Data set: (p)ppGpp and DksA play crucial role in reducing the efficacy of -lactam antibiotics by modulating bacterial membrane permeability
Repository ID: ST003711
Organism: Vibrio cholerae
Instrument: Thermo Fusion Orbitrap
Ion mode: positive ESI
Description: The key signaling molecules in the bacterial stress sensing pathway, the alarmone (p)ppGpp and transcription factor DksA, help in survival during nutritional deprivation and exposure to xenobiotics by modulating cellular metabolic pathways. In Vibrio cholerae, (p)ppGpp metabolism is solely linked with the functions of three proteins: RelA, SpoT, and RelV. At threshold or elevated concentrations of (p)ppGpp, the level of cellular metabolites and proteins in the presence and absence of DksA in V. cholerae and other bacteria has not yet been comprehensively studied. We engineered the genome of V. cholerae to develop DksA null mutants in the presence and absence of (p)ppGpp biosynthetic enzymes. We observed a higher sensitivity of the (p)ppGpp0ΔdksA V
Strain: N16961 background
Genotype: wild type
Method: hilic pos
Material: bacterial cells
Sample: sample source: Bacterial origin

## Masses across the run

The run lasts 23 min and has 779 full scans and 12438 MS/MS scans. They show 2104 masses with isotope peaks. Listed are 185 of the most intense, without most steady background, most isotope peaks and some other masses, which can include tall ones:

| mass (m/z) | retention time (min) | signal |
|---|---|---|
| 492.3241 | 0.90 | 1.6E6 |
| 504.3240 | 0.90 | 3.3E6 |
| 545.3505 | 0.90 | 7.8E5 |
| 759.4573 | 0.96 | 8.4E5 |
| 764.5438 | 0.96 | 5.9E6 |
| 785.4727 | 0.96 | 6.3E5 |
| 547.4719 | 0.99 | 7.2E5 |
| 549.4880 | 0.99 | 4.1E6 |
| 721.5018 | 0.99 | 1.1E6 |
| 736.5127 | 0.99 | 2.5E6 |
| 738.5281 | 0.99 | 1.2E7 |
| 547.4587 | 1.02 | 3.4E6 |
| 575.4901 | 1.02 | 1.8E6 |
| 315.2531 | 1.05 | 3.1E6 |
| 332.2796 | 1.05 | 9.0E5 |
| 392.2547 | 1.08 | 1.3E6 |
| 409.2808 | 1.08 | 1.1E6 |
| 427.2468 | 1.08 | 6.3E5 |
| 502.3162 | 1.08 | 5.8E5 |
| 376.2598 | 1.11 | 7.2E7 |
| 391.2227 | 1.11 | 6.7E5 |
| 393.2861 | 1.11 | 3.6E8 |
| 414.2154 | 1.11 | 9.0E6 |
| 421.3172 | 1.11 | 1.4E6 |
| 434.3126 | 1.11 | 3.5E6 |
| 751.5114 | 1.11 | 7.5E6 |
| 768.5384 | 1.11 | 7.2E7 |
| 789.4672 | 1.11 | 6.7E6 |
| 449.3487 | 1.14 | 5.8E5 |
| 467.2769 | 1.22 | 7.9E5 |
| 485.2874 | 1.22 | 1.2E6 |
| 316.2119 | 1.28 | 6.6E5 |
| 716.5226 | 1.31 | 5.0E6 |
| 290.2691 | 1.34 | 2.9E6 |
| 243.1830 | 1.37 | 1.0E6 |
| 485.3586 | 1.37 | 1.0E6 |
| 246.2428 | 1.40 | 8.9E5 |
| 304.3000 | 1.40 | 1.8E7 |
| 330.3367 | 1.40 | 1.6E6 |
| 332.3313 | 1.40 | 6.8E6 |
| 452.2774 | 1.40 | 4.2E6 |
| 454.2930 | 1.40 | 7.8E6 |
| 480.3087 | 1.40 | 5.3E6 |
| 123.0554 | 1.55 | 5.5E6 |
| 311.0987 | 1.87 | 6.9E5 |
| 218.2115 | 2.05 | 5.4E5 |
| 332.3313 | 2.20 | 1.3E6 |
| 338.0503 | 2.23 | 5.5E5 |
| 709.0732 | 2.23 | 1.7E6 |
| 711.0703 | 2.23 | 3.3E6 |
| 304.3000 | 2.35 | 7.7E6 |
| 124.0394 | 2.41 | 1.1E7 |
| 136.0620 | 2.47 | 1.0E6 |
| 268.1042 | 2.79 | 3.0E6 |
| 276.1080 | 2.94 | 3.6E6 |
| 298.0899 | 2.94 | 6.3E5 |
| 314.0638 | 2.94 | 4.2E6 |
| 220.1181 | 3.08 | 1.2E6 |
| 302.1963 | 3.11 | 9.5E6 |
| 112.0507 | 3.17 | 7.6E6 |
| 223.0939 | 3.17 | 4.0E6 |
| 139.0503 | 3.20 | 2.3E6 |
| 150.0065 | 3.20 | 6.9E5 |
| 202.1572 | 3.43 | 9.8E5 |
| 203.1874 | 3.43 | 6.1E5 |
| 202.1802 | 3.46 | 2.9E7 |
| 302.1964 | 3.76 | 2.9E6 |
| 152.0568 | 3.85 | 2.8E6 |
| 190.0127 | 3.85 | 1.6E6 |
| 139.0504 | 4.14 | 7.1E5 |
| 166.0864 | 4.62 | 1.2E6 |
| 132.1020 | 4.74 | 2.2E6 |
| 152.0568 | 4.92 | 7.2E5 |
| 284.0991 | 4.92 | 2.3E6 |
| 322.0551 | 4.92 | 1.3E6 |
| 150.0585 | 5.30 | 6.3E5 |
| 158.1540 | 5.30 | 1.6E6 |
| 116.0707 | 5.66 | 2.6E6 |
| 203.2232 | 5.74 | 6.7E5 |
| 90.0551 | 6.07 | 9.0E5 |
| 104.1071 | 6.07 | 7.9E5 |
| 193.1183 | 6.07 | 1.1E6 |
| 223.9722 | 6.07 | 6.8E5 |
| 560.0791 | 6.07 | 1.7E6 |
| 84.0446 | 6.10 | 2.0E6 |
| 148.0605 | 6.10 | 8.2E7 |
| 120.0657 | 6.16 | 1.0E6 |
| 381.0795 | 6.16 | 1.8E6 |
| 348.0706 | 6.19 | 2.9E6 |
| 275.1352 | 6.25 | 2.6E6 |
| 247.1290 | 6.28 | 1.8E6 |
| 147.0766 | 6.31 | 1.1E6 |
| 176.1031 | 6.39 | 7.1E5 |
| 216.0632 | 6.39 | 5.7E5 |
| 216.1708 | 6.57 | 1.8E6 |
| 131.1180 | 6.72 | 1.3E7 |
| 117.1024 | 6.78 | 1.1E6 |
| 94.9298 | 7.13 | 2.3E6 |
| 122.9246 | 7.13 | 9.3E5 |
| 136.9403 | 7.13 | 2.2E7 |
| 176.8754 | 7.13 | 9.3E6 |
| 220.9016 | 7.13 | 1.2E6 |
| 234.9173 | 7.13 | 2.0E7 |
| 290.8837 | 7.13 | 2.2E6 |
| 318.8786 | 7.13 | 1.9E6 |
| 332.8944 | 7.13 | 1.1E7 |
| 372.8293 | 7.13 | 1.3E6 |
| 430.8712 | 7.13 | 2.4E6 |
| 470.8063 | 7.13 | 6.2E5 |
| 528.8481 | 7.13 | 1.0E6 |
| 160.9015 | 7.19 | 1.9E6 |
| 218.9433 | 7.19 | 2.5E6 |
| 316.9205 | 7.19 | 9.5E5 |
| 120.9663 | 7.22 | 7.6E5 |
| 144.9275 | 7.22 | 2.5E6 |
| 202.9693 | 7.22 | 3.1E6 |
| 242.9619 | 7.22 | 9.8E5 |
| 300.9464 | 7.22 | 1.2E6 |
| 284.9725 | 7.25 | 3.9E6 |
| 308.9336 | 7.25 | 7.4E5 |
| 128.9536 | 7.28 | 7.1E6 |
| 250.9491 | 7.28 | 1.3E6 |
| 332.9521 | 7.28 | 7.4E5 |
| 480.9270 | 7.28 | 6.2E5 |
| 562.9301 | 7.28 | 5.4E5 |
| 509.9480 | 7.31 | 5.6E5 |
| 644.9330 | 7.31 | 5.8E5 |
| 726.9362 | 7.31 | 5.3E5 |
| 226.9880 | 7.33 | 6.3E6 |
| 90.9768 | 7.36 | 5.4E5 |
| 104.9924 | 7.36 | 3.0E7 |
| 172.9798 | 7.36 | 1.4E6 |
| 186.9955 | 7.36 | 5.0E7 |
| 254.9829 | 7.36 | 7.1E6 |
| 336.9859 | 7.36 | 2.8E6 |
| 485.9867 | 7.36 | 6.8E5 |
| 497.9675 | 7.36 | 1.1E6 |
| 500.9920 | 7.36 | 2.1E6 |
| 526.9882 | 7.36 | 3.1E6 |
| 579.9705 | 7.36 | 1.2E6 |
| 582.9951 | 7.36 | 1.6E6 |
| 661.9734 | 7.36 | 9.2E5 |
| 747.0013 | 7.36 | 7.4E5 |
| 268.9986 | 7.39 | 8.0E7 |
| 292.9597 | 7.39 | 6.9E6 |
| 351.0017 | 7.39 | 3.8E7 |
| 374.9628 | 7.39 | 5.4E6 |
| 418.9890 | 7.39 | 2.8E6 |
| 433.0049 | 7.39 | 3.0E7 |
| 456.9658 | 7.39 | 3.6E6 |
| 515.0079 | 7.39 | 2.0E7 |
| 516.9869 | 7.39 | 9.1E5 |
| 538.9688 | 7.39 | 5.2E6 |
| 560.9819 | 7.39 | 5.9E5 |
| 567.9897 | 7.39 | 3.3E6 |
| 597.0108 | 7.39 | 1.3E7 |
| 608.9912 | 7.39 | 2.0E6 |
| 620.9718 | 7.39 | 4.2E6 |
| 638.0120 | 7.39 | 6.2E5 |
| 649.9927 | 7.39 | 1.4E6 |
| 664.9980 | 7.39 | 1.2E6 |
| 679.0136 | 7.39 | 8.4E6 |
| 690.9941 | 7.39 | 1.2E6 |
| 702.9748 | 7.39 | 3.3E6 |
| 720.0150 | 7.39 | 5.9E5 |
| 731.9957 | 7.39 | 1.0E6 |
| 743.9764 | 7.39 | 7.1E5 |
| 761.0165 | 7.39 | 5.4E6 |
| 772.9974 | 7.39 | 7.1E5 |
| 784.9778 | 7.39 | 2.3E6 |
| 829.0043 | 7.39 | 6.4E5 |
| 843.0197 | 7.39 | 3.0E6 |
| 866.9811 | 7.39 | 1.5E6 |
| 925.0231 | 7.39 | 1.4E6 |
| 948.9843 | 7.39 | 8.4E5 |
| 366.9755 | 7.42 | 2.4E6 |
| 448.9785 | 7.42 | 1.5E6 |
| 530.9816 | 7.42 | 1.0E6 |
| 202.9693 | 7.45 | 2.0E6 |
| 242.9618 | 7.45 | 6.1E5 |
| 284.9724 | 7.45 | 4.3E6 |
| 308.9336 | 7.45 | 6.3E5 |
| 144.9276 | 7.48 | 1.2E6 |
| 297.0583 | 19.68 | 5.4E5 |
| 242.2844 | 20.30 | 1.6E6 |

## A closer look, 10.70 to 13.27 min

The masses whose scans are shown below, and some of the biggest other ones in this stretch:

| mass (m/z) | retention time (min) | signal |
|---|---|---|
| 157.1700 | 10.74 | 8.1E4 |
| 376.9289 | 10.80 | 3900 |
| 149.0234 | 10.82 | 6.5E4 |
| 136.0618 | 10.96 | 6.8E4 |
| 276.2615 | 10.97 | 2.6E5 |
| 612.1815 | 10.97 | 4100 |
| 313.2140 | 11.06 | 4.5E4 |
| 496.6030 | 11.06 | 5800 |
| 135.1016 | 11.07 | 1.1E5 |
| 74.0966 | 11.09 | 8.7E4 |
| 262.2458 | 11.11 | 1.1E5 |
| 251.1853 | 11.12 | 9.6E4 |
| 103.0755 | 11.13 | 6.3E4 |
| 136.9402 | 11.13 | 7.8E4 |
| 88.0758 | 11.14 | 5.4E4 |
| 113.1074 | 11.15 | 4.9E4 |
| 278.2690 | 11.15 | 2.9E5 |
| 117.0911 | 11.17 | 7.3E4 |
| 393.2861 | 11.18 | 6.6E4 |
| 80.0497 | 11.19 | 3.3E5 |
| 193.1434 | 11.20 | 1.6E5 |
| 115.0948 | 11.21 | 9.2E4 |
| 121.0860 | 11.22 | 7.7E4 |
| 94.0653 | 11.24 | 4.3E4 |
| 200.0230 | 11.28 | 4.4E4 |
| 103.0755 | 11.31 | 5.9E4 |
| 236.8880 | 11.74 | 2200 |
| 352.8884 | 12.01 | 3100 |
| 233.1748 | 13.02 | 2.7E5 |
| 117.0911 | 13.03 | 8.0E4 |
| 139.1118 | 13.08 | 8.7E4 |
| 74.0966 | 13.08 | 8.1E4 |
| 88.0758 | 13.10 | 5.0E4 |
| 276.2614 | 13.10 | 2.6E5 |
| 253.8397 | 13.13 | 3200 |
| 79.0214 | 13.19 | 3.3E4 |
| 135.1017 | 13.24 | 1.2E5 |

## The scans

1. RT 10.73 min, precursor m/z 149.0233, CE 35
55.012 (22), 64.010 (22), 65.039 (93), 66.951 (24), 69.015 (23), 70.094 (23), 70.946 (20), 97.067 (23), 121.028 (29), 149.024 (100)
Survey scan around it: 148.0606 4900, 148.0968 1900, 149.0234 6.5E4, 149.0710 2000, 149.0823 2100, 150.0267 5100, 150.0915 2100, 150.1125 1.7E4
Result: The ion is C8H5O3+.

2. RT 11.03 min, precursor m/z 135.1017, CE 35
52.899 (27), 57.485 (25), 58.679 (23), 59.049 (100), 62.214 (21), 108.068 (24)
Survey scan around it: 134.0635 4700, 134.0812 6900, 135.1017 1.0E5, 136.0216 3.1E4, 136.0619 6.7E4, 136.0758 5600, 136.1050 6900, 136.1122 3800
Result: Likely formula C6H14O3 ([M+H]+, ion C6H15O3+). Much of the strong signal is not assigned to this ion.

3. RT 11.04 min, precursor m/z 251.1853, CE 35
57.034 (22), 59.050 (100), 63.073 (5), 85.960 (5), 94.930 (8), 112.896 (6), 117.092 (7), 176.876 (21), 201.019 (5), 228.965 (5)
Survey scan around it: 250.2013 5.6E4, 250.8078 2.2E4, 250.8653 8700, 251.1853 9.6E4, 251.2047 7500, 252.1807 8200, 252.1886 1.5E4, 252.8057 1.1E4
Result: Likely formula C12H26O5 ([M+H]+, ion C12H27O5+). Confidence 0.93. Class: Organooxygen compounds. This scan alone may not settle the call.
Ranked candidates for C12H26O5 [M+H]+:
- Tetrapropylene glycol, CC(O)COC(C)COC(C)COC(C)CO, p=0.48
- CC(O)COCC(C)OC(C)COCC(C)O, p=0.06
- 1-[2-[2-(2-hydroxypropoxy)propoxy]propoxy]propan-2-ol, CC(O)COCC(C)OCC(C)OCC(C)O, p=0.05
- 3-[3-[3-(3-hydroxypropoxy)propoxy]propoxy]propan-1-ol, OCCCOCCCOCCCOCCCO, p=0.03
- none of these, p=0.38
Annotated peaks:
- m/z 117.092 C6H13O2+
- m/z 59.050 C3H7O+
- m/z 57.034 C3H5O+

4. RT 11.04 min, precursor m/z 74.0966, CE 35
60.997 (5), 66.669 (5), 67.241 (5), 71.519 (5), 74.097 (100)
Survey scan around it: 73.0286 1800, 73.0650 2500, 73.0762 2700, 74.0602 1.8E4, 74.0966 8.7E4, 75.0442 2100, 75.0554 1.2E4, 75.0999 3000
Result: The ion is C4H12N+. This scan alone may not settle the call.

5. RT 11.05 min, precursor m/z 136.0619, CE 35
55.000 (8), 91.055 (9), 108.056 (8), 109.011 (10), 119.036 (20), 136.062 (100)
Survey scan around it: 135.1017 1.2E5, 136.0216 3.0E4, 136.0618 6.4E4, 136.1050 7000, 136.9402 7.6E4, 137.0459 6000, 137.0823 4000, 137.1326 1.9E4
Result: The ion is C5H6N5+.

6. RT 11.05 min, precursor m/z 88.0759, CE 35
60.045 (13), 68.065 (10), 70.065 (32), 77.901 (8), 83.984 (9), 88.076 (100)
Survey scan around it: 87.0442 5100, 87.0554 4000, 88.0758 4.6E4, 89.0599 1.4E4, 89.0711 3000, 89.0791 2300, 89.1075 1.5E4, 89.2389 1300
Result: The ion is C4H10NO+. Confidence 1.00.
Annotated peaks:
- m/z 88.076 precursor
- m/z 70.065 C4H8N+ (H2O lost)
- m/z 60.045 C2H6NO+ (C2H4 lost)

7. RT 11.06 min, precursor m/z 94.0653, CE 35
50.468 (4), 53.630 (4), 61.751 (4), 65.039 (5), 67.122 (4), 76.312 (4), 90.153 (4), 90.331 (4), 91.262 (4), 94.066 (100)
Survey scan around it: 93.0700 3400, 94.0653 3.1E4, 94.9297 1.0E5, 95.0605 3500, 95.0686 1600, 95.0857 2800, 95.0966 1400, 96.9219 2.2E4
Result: The ion is C6H8N+. This scan alone may not settle the call.

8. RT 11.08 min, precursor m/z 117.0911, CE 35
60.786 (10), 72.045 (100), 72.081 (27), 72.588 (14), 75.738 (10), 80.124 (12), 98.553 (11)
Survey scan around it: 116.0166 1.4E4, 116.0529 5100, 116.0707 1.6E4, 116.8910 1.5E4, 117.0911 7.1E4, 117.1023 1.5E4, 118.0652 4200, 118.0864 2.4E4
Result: Likely formula C6H12O2 ([M+H]+, ion C6H13O2+). Much of the strong signal is not assigned to this ion.

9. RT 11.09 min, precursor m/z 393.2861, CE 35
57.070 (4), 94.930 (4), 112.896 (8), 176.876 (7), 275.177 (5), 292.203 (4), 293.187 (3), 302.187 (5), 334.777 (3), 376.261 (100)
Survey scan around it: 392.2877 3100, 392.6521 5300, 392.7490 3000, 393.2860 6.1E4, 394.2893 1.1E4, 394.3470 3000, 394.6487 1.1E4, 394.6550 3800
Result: Best ion formula, uncertain: C21H37N4O3+. This scan alone may not settle the call. Confidence 0.79.
Annotated peaks:
- m/z 376.261 C21H34N3O3+ (NH3 lost)
- m/z 275.177 C16H23N2O2+
- m/z 57.070 C4H9+

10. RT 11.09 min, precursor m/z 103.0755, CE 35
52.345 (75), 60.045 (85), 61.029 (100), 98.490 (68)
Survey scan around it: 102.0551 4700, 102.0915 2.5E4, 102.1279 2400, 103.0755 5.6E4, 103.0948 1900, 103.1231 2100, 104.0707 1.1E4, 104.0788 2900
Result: Likely formula C5H10O2 ([M+H]+, ion C5H11O2+). Much of the strong signal is not assigned to this ion.

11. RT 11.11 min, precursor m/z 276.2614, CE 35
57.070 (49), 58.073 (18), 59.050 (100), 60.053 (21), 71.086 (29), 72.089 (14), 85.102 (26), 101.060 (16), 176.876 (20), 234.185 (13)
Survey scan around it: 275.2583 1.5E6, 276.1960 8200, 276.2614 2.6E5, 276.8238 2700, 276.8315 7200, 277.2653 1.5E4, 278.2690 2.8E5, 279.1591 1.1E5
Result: Likely formula C16H34O3 ([M+H]+, ion C16H35O3+). The selected precursor is its M+1 isotope peak. Confidence 0.92.

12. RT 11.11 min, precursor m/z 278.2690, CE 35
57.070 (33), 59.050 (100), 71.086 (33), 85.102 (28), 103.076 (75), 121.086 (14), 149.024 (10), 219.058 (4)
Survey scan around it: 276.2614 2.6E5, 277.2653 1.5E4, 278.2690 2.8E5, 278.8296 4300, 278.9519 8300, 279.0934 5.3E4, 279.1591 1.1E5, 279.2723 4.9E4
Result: Tentatively 1-[2-(2-methoxyethoxy)ethoxy]decane, CCCCCCCCCCOCCOCCOC or a related isomer (C15H32O3, [M+NH4]+). Confidence 0.52. Class: Organooxygen compounds.
Annotated peaks:
- m/z 121.086 C5H13O3+
- m/z 103.076 C5H11O2+
- m/z 85.102 C6H13+
- m/z 71.086 C5H11+
- m/z 59.050 C3H7O+
- m/z 57.070 C4H9+

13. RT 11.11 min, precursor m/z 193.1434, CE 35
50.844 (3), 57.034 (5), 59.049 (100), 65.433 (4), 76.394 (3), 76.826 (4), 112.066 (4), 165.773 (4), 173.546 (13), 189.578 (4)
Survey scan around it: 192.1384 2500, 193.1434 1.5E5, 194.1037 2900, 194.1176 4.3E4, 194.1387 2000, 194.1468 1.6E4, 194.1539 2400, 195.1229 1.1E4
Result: Likely formula C9H20O4 ([M+H]+, ion C9H21O4+). Confidence 0.72.
Annotated peaks:
- m/z 59.049 C3H7O+
- m/z 57.034 C3H5O+

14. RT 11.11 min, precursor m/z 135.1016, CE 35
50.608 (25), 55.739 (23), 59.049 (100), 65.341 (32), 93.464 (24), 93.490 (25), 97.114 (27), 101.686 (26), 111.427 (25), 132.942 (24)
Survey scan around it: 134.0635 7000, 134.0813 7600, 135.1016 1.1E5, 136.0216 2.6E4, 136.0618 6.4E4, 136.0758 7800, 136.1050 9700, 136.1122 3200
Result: Likely formula C6H14O3 ([M+H]+, ion C6H15O3+). Much of the strong signal is not assigned to this ion.

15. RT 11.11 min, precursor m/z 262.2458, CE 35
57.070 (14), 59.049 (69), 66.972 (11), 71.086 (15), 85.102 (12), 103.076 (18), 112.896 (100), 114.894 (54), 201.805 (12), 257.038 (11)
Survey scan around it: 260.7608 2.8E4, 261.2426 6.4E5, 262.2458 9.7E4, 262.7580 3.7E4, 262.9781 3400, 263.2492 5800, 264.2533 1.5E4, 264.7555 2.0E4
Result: The ion is C15H33O3+. The selected precursor is its M+1 isotope peak.

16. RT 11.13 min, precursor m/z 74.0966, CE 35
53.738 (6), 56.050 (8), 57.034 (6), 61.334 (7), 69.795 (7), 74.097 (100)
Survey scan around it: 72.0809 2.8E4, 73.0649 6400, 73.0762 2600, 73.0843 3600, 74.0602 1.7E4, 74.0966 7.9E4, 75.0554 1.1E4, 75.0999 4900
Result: The ion is C4H12N+.

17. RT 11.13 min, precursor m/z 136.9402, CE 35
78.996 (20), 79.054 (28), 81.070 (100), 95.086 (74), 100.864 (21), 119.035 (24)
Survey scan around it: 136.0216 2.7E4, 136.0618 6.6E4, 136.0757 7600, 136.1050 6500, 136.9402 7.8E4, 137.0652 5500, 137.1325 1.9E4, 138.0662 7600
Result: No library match. No formula scored well.

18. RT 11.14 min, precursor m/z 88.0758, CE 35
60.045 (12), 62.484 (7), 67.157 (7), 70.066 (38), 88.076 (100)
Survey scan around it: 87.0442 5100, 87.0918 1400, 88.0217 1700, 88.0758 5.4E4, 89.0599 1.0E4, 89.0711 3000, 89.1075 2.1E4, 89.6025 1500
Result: Likely formula C4H9NO ([M+H]+, ion C4H10NO+). Confidence 0.98.
Annotated peaks:
- m/z 88.076 precursor
- m/z 70.066 C4H8N+ (H2O lost)
- m/z 60.045 C2H6NO+ (C2H4 lost)

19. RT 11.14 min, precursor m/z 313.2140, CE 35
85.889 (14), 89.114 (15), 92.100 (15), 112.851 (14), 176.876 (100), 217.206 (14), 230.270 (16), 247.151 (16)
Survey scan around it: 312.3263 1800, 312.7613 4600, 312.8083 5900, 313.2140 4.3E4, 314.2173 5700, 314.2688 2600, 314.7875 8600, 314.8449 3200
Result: The ion is C16H34KO3+. Another ion of the same compound would help confirm this. Much of the strong signal is not assigned to this ion.

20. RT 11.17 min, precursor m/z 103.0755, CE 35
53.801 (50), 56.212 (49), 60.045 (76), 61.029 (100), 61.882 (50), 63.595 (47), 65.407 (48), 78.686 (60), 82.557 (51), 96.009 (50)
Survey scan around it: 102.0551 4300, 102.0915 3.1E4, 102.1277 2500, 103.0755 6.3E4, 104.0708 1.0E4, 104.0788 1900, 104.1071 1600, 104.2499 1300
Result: Likely formula C5H10O2 ([M+H]+, ion C5H11O2+). Much of the strong signal is not assigned to this ion.

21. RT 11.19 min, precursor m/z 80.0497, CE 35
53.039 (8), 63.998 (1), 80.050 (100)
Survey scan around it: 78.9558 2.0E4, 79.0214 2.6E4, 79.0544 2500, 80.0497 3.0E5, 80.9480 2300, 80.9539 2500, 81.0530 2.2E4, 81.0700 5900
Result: The ion is C5H6N+. May be an in-source fragment. Confidence 0.98.
Annotated peaks:
- m/z 80.050 precursor
- m/z 53.039 C4H5+ (HCN lost)

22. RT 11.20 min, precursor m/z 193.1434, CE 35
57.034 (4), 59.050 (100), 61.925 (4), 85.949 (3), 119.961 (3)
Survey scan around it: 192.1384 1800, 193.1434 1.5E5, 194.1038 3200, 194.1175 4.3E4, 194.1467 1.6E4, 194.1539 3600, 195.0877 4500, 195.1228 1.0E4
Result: Likely formula C9H20O4 ([M+H]+, ion C9H21O4+). Confidence 0.72.
Annotated peaks:
- m/z 59.050 C3H7O+
- m/z 57.034 C3H5O+

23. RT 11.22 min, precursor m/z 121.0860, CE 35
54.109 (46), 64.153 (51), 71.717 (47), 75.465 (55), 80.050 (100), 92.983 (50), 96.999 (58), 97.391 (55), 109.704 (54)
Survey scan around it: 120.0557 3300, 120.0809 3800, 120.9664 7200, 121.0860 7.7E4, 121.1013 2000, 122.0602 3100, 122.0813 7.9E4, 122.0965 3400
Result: Best ion formula, uncertain: C5H13O3+. Much of the strong signal is not assigned to this ion.

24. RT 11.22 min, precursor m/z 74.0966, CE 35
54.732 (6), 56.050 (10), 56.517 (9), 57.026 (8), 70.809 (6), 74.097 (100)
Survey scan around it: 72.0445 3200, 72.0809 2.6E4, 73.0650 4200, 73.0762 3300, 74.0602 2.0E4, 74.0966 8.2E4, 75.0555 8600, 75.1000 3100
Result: The ion is C4H12N+. This scan alone may not settle the call.

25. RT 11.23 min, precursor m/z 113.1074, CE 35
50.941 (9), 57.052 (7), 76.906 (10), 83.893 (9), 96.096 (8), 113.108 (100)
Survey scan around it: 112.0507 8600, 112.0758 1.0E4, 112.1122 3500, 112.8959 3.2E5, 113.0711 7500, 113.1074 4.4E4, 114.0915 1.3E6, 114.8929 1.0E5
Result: Best ion formula, uncertain: C6H13N2+. The spectrum may be mixed.

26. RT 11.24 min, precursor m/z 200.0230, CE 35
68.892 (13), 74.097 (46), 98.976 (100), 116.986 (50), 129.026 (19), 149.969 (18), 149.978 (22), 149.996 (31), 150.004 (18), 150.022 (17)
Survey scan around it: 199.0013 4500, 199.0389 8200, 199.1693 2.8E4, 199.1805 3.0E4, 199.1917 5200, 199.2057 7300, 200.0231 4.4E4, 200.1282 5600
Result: Reads as inorganic or metal-containing ion. This scan alone may not settle the call. Confidence 0.78.

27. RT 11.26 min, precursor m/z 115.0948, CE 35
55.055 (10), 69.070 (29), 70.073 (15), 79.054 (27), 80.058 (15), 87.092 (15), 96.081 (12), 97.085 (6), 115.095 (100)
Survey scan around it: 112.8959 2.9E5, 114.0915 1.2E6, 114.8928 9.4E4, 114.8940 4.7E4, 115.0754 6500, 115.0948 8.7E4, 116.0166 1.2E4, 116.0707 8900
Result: [M+H]+ of C6H11NO; best candidate, uncertain: Caprolactam, OC1=NCCCCC1. The selected precursor is its M+1 isotope peak. Confidence 0.68. The spectrum may be mixed.

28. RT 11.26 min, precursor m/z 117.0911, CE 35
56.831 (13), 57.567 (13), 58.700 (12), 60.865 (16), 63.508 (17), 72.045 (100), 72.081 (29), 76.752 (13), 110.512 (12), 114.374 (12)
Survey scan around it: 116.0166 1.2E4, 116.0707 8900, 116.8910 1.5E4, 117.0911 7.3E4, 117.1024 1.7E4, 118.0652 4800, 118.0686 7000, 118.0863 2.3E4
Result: Likely formula C6H12O2 ([M+H]+, ion C6H13O2+). Much of the strong signal is not assigned to this ion.

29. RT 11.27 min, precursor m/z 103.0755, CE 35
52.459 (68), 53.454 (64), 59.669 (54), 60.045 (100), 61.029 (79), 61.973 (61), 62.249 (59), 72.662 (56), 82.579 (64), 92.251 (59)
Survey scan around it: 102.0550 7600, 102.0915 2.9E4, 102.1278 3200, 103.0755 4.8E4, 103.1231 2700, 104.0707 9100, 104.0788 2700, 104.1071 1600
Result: Likely formula C5H10O2 ([M+H]+, ion C5H11O2+). Much of the strong signal is not assigned to this ion.

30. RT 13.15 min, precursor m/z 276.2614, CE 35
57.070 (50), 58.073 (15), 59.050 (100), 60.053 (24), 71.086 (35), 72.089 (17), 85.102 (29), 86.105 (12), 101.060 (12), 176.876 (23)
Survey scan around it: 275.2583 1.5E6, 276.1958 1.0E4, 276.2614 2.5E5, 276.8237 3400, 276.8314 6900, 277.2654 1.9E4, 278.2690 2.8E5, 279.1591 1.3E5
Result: Likely formula C16H34O3 ([M+H]+, ion C16H35O3+). The selected precursor is its M+1 isotope peak. Confidence 0.92.

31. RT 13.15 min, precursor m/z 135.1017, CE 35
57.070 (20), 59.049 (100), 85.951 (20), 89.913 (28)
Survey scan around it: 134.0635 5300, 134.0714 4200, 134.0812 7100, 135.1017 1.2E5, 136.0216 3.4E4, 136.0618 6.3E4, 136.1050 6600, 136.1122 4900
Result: Likely formula C6H14O3 ([M+H]+, ion C6H15O3+). Confidence 0.83.
Ranked candidates for C6H14O3 [M+H]+:
- 1,2,6-Hexanetriol, OCCCCC(O)CO, p=0.35
- Diglyme, COCCOCCOC, p=0.12
- poly(propylene glycol) macromolecule, CC(O)COC(C)CO, p=0.03
- none of these, p=0.50
Annotated peaks:
- m/z 59.049 C3H7O+ (C3H8O2 lost)
- m/z 57.070 C4H9+ (C2H6O3 lost)

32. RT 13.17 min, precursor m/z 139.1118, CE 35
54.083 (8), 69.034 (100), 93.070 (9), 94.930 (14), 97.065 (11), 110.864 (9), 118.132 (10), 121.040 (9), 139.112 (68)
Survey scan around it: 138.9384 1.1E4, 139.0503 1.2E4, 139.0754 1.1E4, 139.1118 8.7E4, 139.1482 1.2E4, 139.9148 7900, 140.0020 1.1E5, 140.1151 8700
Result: [M+H]+ of C9H14O; best candidate, uncertain: Isophorone, CC1=CC(=O)CC(C)(C)C1. Confidence 0.52.
Ranked candidates for C9H14O [M+H]+:
- Isophorone, CC1=CC(=O)CC(C)(C)C1, p=0.52
- 3,4,5-trimethylcyclohex-2-en-1-one, CC1=CC(=O)CC(C)C1C, p=0.07
- 4-ethyl-3,4-dimethylcyclopent-2-en-1-one, CCC1(C)CC(=O)C=C1C, p=0.05
- 5-ethyl-3-methylcyclohex-2-en-1-one, CCC1CC(=O)C=C(C)C1, p=0.03
- none of these, p=0.33
Annotated peaks:
- m/z 139.112 precursor
- m/z 97.065 C6H9O+ (C3H6 lost)
- m/z 93.070 C7H9+ (C2H6O lost)
- m/z 69.034 C4H5O+ (C5H10 lost)

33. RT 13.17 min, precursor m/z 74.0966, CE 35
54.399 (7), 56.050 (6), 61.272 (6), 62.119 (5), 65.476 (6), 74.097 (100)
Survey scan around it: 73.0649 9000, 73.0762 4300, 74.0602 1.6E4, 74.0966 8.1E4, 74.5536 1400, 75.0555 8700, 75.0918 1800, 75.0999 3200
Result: The ion is C4H12N+. This scan alone may not settle the call.

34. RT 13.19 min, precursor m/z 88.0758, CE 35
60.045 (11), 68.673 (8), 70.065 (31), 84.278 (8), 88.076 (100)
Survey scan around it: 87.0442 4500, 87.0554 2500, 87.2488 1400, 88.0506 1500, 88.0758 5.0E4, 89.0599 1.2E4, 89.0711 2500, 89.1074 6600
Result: Likely formula C4H9NO ([M+H]+, ion C4H10NO+). Confidence 0.98.
Annotated peaks:
- m/z 88.076 precursor
- m/z 70.065 C4H8N+ (H2O lost)
- m/z 60.045 C2H6NO+ (C2H4 lost)

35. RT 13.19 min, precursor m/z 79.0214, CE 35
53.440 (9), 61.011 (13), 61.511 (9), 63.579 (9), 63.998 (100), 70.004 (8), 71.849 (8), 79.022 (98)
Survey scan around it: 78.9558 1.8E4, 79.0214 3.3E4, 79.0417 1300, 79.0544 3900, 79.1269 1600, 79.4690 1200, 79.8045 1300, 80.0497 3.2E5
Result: Tentatively Dimethyl sulfoxide, C[S+](C)[O-] or a related isomer (C2H6OS, [M+H]+). Confidence 0.53.
Ranked candidates for C2H6OS [M+H]+:
- Dimethyl sulfoxide, C[S+](C)[O-], p=0.48
- 2-Mercaptoethanol, OCCS, p=0.16
- C=[SH](C)=O, p=0.04
- none of these, p=0.32
Annotated peaks:
- m/z 79.022 precursor
- m/z 61.011 C2H5S+ (H2O lost)

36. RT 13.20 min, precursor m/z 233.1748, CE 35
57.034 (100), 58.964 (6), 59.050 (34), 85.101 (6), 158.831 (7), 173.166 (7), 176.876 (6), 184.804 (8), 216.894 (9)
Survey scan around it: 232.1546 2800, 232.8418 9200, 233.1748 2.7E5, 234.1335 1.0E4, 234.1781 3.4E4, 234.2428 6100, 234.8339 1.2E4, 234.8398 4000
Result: The ion is C12H25O4+. This scan alone may not settle the call. Confidence 0.97.
Annotated peaks:
- m/z 85.101 C6H13+
- m/z 59.050 C3H7O+
- m/z 57.034 C3H5O+

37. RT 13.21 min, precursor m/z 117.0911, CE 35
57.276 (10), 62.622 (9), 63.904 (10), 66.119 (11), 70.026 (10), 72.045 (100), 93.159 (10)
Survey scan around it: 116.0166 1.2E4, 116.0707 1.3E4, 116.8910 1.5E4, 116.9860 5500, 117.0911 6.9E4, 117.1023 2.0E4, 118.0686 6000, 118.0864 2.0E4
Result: Likely formula C6H12O2 ([M+H]+, ion C6H13O2+). Much of the strong signal is not assigned to this ion.

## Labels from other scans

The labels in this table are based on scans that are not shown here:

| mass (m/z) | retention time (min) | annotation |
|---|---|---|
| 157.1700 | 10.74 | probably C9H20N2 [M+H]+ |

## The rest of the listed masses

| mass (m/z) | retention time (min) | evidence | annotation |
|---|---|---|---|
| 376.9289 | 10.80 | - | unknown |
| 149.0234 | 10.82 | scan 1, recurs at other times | probably C8H5O3+ (perhaps background, or a peak's tail) |
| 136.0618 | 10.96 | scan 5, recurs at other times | probably C5H6N5+ (perhaps background, or a peak's tail) |
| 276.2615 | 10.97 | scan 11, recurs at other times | perhaps an isotope peak of C16H35O3+ (perhaps background, or a peak's tail) |
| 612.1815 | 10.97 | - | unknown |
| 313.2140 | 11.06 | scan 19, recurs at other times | probably C16H34KO3+ (the spectrum may be mixed) (perhaps background, or a peak's tail) |
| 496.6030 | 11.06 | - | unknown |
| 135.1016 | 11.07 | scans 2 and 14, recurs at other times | probably C6H14O3 [M+H]+ (the spectrum may be mixed) (perhaps background, or a peak's tail) |
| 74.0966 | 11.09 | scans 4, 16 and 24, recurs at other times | probably C4H12N+ (perhaps background, or a peak's tail) |
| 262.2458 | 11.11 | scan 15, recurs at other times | perhaps an isotope peak of C15H33O3+ (perhaps background, or a peak's tail) |
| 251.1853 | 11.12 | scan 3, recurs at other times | probably C12H26O5 [M+H]+ (perhaps background, or a peak's tail) |
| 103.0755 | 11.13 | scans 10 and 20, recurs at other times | probably C5H10O2 [M+H]+ (the spectrum may be mixed) (perhaps background, or a peak's tail) |
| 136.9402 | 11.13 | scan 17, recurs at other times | unknown (perhaps background, or a peak's tail) |
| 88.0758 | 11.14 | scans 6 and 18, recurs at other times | probably C4H9NO [M+H]+ (perhaps background, or a peak's tail) |
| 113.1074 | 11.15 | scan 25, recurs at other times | tentatively C6H13N2+ (the spectrum may be mixed) (perhaps background, or a peak's tail) |
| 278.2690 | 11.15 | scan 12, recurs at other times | tentatively 1-[2-(2-methoxyethoxy)ethoxy]decane or an isomer, C15H32O3 [M+NH4]+, usually a lab contaminant (perhaps background, or a peak's tail) |
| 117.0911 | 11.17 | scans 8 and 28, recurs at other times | probably C6H12O2 [M+H]+ (the spectrum may be mixed) (perhaps background, or a peak's tail) |
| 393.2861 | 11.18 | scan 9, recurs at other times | tentatively C21H37N4O3+ (perhaps background, or a peak's tail) |
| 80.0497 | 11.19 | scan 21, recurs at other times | C5H6N+ (perhaps background, or a peak's tail) |
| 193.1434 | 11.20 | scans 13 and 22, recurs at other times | probably C9H20O4 [M+H]+ (perhaps background, or a peak's tail) |
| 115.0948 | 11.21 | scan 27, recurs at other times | perhaps an isotope peak of C6H12NO+ (perhaps background, or a peak's tail) |
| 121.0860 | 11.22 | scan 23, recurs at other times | tentatively C5H13O3+ (the spectrum may be mixed) (perhaps background, or a peak's tail) |
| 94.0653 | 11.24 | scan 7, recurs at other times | probably C6H8N+ (perhaps background, or a peak's tail) |
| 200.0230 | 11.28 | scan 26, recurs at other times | probably an inorganic or metal-containing ion (perhaps background, or a peak's tail) |
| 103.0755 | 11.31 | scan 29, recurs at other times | probably C5H10O2 [M+H]+ (the spectrum may be mixed) (perhaps background, or a peak's tail) |
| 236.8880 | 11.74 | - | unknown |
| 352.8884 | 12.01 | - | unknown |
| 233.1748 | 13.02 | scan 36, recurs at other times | probably C12H25O4+ (perhaps background, or a peak's tail) |
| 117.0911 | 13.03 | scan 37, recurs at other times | probably C6H12O2 [M+H]+ (the spectrum may be mixed) (perhaps background, or a peak's tail) |
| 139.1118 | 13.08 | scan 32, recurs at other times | tentatively Isophorone, C9H14O [M+H]+ (perhaps background, or a peak's tail) |
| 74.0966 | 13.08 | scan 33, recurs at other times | probably C4H12N+ (perhaps background, or a peak's tail) |
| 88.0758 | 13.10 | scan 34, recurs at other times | probably C4H9NO [M+H]+ (perhaps background, or a peak's tail) |
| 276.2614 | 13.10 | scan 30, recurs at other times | perhaps an isotope peak of C16H35O3+ (perhaps background, or a peak's tail) |
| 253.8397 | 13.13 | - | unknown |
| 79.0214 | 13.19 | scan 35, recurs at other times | tentatively Dimethyl sulfoxide or an isomer, C2H6OS [M+H]+, usually a lab contaminant (perhaps background, or a peak's tail) |
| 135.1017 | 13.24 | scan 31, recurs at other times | probably C6H14O3 [M+H]+ (perhaps background, or a peak's tail) |